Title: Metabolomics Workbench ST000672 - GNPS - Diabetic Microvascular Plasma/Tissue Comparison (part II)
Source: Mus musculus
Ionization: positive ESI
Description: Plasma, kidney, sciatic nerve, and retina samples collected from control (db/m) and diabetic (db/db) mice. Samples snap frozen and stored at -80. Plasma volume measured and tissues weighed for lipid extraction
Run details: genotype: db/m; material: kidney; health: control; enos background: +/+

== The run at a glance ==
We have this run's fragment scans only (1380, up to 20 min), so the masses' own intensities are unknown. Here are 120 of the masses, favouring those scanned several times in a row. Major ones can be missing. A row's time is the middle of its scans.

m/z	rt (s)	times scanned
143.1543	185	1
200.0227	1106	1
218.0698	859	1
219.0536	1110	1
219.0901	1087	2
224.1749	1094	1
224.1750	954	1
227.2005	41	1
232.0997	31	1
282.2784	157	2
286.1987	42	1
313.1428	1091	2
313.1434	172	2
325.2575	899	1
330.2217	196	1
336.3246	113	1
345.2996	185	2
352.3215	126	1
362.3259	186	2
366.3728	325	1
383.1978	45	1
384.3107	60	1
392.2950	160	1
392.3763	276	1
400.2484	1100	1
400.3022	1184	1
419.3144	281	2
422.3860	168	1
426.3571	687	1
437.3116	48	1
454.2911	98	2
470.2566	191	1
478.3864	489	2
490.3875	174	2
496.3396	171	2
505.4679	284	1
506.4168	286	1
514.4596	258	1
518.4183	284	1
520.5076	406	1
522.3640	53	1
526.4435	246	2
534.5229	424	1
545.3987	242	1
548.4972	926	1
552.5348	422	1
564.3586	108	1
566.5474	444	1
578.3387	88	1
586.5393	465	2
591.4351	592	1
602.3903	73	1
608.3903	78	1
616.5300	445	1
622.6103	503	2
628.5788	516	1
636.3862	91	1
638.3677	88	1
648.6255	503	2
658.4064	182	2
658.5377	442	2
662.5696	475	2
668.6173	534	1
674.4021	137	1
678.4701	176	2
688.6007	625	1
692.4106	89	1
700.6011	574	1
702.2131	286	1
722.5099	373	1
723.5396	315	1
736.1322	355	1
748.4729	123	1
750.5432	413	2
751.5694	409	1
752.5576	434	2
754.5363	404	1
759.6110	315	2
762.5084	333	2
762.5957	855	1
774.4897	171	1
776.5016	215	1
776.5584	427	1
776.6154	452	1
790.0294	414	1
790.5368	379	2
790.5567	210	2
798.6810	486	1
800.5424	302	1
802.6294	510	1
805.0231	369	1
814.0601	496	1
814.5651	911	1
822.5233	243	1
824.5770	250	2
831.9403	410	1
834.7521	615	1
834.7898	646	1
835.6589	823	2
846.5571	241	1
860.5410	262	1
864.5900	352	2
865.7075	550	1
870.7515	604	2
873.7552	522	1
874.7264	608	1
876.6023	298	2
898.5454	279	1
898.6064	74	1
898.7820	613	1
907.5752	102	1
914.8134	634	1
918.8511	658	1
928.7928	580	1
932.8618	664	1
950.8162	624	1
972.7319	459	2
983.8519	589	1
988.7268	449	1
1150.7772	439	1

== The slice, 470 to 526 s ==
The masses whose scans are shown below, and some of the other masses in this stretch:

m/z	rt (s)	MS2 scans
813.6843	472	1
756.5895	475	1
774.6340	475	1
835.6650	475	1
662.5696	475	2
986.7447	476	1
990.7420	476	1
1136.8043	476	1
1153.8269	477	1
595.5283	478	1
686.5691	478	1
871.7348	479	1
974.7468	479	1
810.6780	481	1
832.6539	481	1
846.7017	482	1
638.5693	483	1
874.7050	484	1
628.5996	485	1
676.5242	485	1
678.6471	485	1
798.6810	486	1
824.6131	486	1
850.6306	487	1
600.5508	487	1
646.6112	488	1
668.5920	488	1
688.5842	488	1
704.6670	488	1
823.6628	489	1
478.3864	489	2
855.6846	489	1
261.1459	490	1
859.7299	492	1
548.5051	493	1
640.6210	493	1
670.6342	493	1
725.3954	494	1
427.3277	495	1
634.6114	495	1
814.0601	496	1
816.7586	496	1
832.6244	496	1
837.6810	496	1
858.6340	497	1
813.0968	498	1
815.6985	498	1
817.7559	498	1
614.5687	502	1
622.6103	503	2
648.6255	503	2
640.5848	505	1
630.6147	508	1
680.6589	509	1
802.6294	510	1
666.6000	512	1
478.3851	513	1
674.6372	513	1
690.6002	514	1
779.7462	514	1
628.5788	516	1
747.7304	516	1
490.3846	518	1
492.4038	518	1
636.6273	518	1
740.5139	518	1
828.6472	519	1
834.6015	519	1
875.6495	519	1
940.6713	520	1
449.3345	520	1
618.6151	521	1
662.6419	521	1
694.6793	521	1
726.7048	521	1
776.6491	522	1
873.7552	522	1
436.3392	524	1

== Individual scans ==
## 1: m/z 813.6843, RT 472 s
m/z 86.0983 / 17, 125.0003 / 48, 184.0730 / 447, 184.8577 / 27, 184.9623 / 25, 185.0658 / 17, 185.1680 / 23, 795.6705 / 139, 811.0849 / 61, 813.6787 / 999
sphingomyelin; SM 42:2;O2; C47H93N2O6P; [M+H]+.
Peaks:
- 813.6787 = C47H94N2O6P+ precursor
- 795.6705 = C47H92N2O5P+
- 125.0003 = C2H6O4P+

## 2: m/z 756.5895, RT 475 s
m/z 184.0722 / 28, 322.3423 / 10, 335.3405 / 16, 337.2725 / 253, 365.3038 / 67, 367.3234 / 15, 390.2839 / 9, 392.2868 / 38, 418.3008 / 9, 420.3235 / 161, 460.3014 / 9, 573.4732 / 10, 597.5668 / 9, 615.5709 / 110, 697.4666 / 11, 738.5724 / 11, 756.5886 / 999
Composition C43H83NO7P+; not identified further. Likely class: Glycerophospholipids.
Peaks:
- 756.5886 = C43H83NO7P+ precursor
- 615.5709 = C41H75O3+
- 420.3235 = C22H47NO4P+
- 365.3038 = C23H41O3+
- 337.2725 = C21H37O3+

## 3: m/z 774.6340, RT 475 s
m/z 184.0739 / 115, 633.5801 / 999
Tentatively the lipid PC O-36:1 (C44H88NO7P, [M+H]+). A better scan would help confirm this.
Peaks:
- 633.5801 = C41H77O4+

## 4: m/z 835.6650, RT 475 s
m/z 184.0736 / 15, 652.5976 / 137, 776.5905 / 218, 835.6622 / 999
Comes out with scan 1, and the two masses fit one molecule, C47H93N2O6P, as [M+H]+ there and [M+Na]+ here. [M+Na]+ of SM 42:2;O2, C47H93N2O6P.
Peaks:
- 835.6622 = C47H93N2NaO6P+ precursor
- 776.5905 = C44H84NNaO6P+

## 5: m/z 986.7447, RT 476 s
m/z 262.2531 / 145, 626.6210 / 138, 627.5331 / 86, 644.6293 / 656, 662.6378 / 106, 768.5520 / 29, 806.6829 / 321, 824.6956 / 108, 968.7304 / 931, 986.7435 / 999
Precursor loses C6H10O5 to 824.6956, C6H12O6 to 806.6829. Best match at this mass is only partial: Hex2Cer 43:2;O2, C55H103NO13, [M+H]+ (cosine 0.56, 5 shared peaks).

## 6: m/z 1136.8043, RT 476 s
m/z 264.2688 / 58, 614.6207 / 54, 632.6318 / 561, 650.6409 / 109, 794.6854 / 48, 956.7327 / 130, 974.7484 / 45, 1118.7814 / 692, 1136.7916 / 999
Composition C60H114NO18+; not identified further. Likely class: Sphingolipids.
Peaks:
- 1136.7916 = C60H114NO18+ precursor
- 974.7484 = C54H104NO13+
- 794.6854 = C48H92NO7+
- 650.6409 = C46H82O+•
- 632.6318 = C42H82NO2+
- 264.2688 = C18H34N+

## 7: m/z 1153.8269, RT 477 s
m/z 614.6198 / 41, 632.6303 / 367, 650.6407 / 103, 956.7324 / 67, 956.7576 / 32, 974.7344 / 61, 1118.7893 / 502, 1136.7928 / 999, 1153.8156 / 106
Composition C60H117N2O18+; not identified further.

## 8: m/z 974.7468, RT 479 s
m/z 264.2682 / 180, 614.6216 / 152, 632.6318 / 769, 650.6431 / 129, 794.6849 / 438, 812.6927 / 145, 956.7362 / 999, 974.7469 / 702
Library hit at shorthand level: Hex2Cer 18:1;O2/24:0 | C54H103NO13 | [M+H]+. Class: dihexosylceramide.
Peaks:
- 974.7469 = C54H104NO13+ precursor
- 956.7362 = C54H102NO12+
- 794.6849 = C48H92NO7+
- 632.6318 = C42H82NO2+
- 614.6216 = C42H80NO+
- 264.2682 = C18H34N+

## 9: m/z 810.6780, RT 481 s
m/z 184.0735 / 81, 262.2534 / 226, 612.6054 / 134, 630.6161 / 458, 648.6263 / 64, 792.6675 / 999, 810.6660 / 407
Likely formula C48H91NO8 ([M+H]+, ion C48H92NO8+). Likely class: Sphingolipids.
Peaks:
- 792.6675 = C48H90NO7+
- 648.6263 = C42H82NO3+
- 630.6161 = C42H80NO2+
- 262.2534 = C18H32N+

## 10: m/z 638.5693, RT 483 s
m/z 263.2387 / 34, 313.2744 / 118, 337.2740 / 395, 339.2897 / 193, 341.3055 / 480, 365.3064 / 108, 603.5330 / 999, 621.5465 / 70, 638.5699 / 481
Fragments are those of a diacylglycerol. Mass fits DG 36:2, C39H72O5, as [M+NH4]+. Only the total of carbons and double bonds is known.
Peaks:
- 638.5699 = C39H76NO5+ precursor
- 621.5465 = C39H73O5+
- 603.5330 = C39H71O4+
- 365.3064 = C23H41O3+
- 341.3055 = C21H41O3+
- 339.2897 = C21H39O3+
- 337.2740 = C21H37O3+
- 313.2744 = C19H37O3+

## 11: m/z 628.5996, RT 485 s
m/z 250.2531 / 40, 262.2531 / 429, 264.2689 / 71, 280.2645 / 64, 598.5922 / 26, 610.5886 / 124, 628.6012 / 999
Likely formula C42H79NO3 ([M+H-H2O]+, ion C42H78NO2+).
Peaks:
- 628.6012 = C42H78NO2+ precursor
- 598.5922 = C41H76NO+
- 280.2645 = C18H34NO+
- 264.2689 = C18H34N+
- 262.2531 = C18H32N+
- 250.2531 = C17H32N+

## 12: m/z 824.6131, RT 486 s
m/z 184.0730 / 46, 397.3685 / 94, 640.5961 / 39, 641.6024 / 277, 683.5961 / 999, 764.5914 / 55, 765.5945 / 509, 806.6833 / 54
Lipid: PE 42:4 (C47H86NO8P, [M+H]+). Sum composition; the individual chains are not resolved.
Peaks:
- 683.5961 = C45H79O4+
- 641.6024 = C40H82O3P+
- 397.3685 = C25H49O3+

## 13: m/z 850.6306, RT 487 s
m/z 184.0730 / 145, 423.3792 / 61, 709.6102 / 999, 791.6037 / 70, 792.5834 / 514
The ion is best explained as C49H89NO8P+.

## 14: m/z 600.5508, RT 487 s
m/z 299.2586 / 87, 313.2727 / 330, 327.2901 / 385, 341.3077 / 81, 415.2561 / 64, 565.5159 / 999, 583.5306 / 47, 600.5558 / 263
Best ion formula, uncertain: C36H74NO5+. A better scan would help confirm this.

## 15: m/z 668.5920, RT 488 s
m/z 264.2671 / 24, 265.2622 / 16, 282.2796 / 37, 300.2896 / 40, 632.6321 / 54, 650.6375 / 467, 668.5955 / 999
Composition C42H79NNaO3+; not identified further. This ion alone may not settle the call.

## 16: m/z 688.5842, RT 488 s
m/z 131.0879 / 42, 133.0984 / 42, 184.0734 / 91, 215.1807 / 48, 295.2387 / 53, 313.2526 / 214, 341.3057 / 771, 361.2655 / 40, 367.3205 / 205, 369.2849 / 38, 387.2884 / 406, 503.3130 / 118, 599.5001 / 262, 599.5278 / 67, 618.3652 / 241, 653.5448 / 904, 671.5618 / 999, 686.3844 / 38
Likely formula C43H74O5 ([M+NH4]+, ion C43H78NO5+). Likely class: Glycerolipids.
Peaks:
- 671.5618 = C43H75O5+
- 387.2884 = C25H39O3+
- 367.3205 = C23H43O3+
- 341.3057 = C21H41O3+
- 313.2526 = C22H33O+
- 215.1807 = C16H23+

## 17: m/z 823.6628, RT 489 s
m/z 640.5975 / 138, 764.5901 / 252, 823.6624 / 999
Likely formula C46H93N2O6P ([M+Na]+, ion C46H93N2NaO6P+). Likely class: Sphingolipids.
Peaks:
- 823.6624 = C46H93N2NaO6P+ precursor
- 764.5901 = C43H84NNaO6P+

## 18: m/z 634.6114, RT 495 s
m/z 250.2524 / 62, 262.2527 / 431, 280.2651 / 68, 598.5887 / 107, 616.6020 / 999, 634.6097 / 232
Likely formula C41H79NO3 ([M+H]+, ion C41H80NO3+).
Peaks:
- 634.6097 = C41H80NO3+ precursor
- 616.6020 = C41H78NO2+
- 280.2651 = C18H34NO+
- 262.2527 = C18H32N+
- 250.2524 = C17H32N+

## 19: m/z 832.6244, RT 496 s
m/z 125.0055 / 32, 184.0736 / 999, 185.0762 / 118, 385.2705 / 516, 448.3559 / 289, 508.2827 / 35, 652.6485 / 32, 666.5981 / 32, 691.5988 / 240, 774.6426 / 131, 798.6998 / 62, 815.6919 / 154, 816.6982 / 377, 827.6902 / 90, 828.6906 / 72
Composition C49H87NO7P+; not identified further. Likely class: Glycerophospholipids.
Peaks:
- 385.2705 = C18H42O6P+

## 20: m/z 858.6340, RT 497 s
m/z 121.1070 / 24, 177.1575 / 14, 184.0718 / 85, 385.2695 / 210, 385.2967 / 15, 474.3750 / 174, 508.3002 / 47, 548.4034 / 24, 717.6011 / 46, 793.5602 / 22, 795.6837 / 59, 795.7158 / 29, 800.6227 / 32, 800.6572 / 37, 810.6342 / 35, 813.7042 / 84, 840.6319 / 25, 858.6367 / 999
Best ion formula, uncertain: C51H89NO7P+.

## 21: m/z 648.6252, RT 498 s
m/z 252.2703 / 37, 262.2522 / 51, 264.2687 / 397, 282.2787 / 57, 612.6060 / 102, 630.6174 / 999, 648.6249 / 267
Fragments are those of a ceramide. Mass fits Cer 18:1;O2/24:1, C42H81NO3, as [M+H]+.
Peaks:
- 648.6249 = C42H82NO3+ precursor
- 630.6174 = C42H80NO2+
- 612.6060 = C42H78NO+
- 282.2787 = C18H36NO+
- 264.2687 = C18H34N+
- 262.2522 = C18H32N+

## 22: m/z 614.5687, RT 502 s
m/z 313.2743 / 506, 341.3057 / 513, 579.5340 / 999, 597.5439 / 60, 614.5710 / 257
The fragments point to diacylglycerol: DG 16:0_18:0, C37H72O5, [M+NH4]+.
Peaks:
- 614.5710 = C37H76NO5+ precursor
- 597.5439 = C37H73O5+
- 579.5340 = C37H71O4+
- 341.3057 = C21H41O3+
- 313.2743 = C19H37O3+

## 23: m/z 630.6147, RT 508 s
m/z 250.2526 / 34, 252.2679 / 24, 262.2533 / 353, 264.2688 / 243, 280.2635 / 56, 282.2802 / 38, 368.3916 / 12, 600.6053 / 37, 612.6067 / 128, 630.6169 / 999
Elutes with scan 21, and together they fit one molecule, C42H81NO3, as [M+H]+ there and [M+H-H2O]+ here. That would make the ion C42H80NO2+.
Peaks:
- 630.6169 = C42H80NO2+ precursor
- 612.6067 = C42H78NO+
- 600.6053 = C41H78NO+
- 282.2802 = C18H36NO+
- 280.2635 = C18H34NO+
- 264.2688 = C18H34N+
- 262.2533 = C18H32N+
- 252.2679 = C17H34N+
- 250.2526 = C17H32N+

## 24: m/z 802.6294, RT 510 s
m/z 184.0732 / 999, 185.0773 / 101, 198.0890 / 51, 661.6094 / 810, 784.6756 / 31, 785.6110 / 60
Composition C45H89NO8P+; not identified further. Likely class: Glycerophospholipids.
Peaks:
- 785.6110 = C45H86O8P+
- 198.0890 = C6H17NO4P+

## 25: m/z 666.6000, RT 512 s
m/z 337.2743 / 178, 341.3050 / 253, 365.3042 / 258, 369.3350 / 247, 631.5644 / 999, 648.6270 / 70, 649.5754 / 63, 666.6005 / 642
Lipid: DG 38:2 (C41H76O5, [M+NH4]+).
Peaks:
- 666.6005 = C41H80NO5+ precursor
- 649.5754 = C41H77O5+
- 631.5644 = C41H75O4+
- 369.3350 = C23H45O3+
- 365.3042 = C23H41O3+
- 341.3050 = C21H41O3+
- 337.2743 = C21H37O3+

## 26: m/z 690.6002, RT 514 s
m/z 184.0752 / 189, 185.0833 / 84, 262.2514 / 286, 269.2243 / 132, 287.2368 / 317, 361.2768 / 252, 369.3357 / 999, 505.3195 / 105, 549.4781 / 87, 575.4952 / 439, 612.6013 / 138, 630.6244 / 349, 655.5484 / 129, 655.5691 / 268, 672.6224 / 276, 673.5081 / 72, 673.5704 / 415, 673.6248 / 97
Composition C43H80NO5+; not identified further. Likely class: Glycerolipids.
Peaks:
- 655.5691 = C43H75O4+
- 575.4952 = C36H65NO4+•
- 369.3357 = C23H45O3+
- 361.2768 = C26H35N+•
- 287.2368 = C20H31O+

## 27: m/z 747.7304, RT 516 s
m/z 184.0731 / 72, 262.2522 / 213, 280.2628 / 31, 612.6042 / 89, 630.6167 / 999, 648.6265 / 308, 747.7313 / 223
Formula candidates: C48H95N2O3+, score 0.75. If right, neutral C48H94N2O3, [M+H]+. If C48H95N2O3+: assigned product ions: 648.6265 C42H82NO3+, 630.6167 C42H80NO2+, 262.2522 C18H32N+.

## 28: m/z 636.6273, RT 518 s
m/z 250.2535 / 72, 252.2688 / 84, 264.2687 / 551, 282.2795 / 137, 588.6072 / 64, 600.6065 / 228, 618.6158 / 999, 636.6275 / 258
Fragments are those of a ceramide. Mass fits Cer 18:1;O2/23:0, C41H81NO3, as [M+H]+.
Peaks:
- 636.6275 = C41H82NO3+ precursor
- 618.6158 = C41H80NO2+
- 600.6065 = C41H78NO+
- 588.6072 = C40H78NO+
- 282.2795 = C18H36NO+
- 264.2687 = C18H34N+
- 252.2688 = C17H34N+
- 250.2535 = C17H32N+

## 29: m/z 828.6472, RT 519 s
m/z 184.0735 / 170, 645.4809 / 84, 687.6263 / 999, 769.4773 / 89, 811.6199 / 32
Composition C47H91NO8P+; not identified further. Likely class: Glycerophospholipids.
Peaks:
- 687.6263 = C45H83O4+

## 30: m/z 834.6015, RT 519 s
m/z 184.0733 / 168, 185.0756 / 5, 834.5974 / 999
[M+H]+ of PC 40:6, C48H84NO8P.

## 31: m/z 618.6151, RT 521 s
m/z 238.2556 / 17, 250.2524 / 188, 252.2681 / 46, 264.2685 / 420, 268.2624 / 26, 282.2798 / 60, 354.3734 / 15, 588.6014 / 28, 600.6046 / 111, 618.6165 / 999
Elutes with scan 28, and together they fit one molecule, C41H81NO3, as [M+H]+ there and [M+H-H2O]+ here. So this ion is probably C41H80NO2+.
Peaks:
- 618.6165 = C41H80NO2+ precursor
- 282.2798 = C18H36NO+
- 268.2624 = C17H34NO+
- 264.2685 = C18H34N+
- 252.2681 = C17H34N+
- 250.2524 = C17H32N+

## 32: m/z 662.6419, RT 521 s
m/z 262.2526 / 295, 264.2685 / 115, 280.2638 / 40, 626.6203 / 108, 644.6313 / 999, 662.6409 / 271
Likely formula C43H83NO3 ([M+H]+, ion C43H84NO3+).
Peaks:
- 662.6409 = C43H84NO3+ precursor
- 644.6313 = C43H82NO2+
- 280.2638 = C18H34NO+
- 264.2685 = C18H34N+
- 262.2526 = C18H32N+

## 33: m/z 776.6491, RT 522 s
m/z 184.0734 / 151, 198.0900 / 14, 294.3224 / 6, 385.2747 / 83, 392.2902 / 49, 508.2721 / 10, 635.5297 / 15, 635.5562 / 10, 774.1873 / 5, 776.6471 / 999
[M+H]+ of PC O-36:0, C44H90NO7P (rule-based lipid annotation).
Peaks:
- 776.6471 = C44H91NO7P+ precursor
- 385.2747 = C25H37O3+
- 198.0900 = C6H17NO4P+

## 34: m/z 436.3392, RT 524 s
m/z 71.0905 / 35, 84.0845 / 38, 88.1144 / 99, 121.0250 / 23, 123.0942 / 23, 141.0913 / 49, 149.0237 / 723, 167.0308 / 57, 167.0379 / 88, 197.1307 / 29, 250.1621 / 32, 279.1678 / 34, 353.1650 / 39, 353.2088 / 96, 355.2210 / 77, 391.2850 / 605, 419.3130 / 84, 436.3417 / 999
Precursor loses NH3 to 419.3130, C2H7N to 391.2850.

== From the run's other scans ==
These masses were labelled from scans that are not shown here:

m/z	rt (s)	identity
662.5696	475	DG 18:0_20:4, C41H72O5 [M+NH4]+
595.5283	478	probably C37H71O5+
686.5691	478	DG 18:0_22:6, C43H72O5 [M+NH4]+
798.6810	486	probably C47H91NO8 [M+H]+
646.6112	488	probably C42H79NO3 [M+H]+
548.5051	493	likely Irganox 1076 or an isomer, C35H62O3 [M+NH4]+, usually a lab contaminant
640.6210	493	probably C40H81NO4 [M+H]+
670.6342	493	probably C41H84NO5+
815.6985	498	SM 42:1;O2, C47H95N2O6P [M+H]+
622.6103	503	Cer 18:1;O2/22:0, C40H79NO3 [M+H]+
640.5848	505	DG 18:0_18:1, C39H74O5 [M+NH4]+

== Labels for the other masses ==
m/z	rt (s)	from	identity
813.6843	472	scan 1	SM 42:2;O2, C47H93N2O6P [M+H]+
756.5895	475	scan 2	C43H83NO7P+
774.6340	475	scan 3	tentatively PC O-36:1, C44H88NO7P [M+H]+
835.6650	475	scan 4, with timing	probably [M+Na]+ of the molecule that gives 813.6843 (SM 42:2;O2)
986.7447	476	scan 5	no label
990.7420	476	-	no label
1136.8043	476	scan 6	C60H114NO18+
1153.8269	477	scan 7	probably C60H117N2O18+
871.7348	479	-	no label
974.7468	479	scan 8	putatively Hex2Cer 18:1;O2/24:0, C54H103NO13 [M+H]+
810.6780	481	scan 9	probably C48H91NO8 [M+H]+
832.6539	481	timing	probably [M+Na]+ of the molecule that gives 810.6780 (C48H91NO8)
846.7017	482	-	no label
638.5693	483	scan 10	DG 36:2, C39H72O5 [M+NH4]+
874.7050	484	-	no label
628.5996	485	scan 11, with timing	probably [M+H-H2O]+ of the molecule that gives 646.6112 (C42H79NO3)
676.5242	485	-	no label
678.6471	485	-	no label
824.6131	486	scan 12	PE 42:4, C47H86NO8P [M+H]+
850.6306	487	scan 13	C49H89NO8P+
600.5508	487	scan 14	tentatively C36H74NO5+
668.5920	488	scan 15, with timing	probably [M+Na]+ of the molecule that gives 646.6112 (C42H79NO3)
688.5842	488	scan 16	probably C43H74O5 [M+NH4]+
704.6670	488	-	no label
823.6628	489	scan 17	probably C46H93N2O6P [M+Na]+
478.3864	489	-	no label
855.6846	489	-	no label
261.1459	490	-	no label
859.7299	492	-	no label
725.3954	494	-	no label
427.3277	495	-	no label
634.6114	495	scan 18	probably C41H79NO3 [M+H]+
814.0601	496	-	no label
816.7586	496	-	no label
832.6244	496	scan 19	C49H87NO7P+
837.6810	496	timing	probably [M+Na]+ of the molecule that gives 815.6985 (SM 42:1;O2)
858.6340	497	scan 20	tentatively C51H89NO7P+
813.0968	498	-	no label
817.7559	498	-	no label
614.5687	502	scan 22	DG 16:0_18:0, C37H72O5 [M+NH4]+
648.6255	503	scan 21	Cer 18:1;O2/24:1, C42H81NO3 [M+H]+
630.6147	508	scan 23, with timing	probably [M+H-H2O]+ of the molecule that gives 648.6255 (Cer 18:1;O2/24:1)
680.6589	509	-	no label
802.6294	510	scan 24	C45H89NO8P+
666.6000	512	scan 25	DG 38:2, C41H76O5 [M+NH4]+
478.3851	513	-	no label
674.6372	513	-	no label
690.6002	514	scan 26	C43H80NO5+
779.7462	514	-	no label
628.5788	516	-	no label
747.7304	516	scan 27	no label
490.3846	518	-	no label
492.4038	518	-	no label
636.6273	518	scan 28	Cer 18:1;O2/23:0, C41H81NO3 [M+H]+
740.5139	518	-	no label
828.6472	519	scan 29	C47H91NO8P+
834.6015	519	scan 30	PC 40:6, C48H84NO8P [M+H]+
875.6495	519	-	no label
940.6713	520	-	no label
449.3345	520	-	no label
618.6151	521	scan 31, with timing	probably [M+H-H2O]+ of the molecule that gives 636.6273 (Cer 18:1;O2/23:0)
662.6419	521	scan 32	probably C43H83NO3 [M+H]+
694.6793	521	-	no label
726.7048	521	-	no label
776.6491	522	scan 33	PC O-36:0, C44H90NO7P [M+H]+
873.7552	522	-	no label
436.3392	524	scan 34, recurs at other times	no label (perhaps background, or a peak's tail)

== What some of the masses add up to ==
- At 472 s, 2 masses probably come from one molecule, SM 42:2;O2 (C47H93N2O6P): 813.6843 [M+H]+ and 835.6650 [M+Na]+.
- At 481 s, 2 masses probably come from one molecule, C48H91NO8: 810.6780 [M+H]+ and 832.6539 [M+Na]+.
- At 488 s, 3 masses probably come from one molecule, C42H79NO3: 646.6112 [M+H]+, 668.5920 [M+Na]+ and 628.5996 [M+H-H2O]+.
- At 498 s, 2 masses probably come from one molecule, SM 42:1;O2 (C47H95N2O6P): 815.6985 [M+H]+ and 837.6810 [M+Na]+.
- At 503 s, 2 masses probably come from one molecule, Cer 18:1;O2/24:1 (C42H81NO3): 648.6255 [M+H]+ and 630.6147 [M+H-H2O]+.
- At 518 s, 2 masses probably come from one molecule, Cer 18:1;O2/23:0 (C41H81NO3): 636.6273 [M+H]+ and 618.6151 [M+H-H2O]+.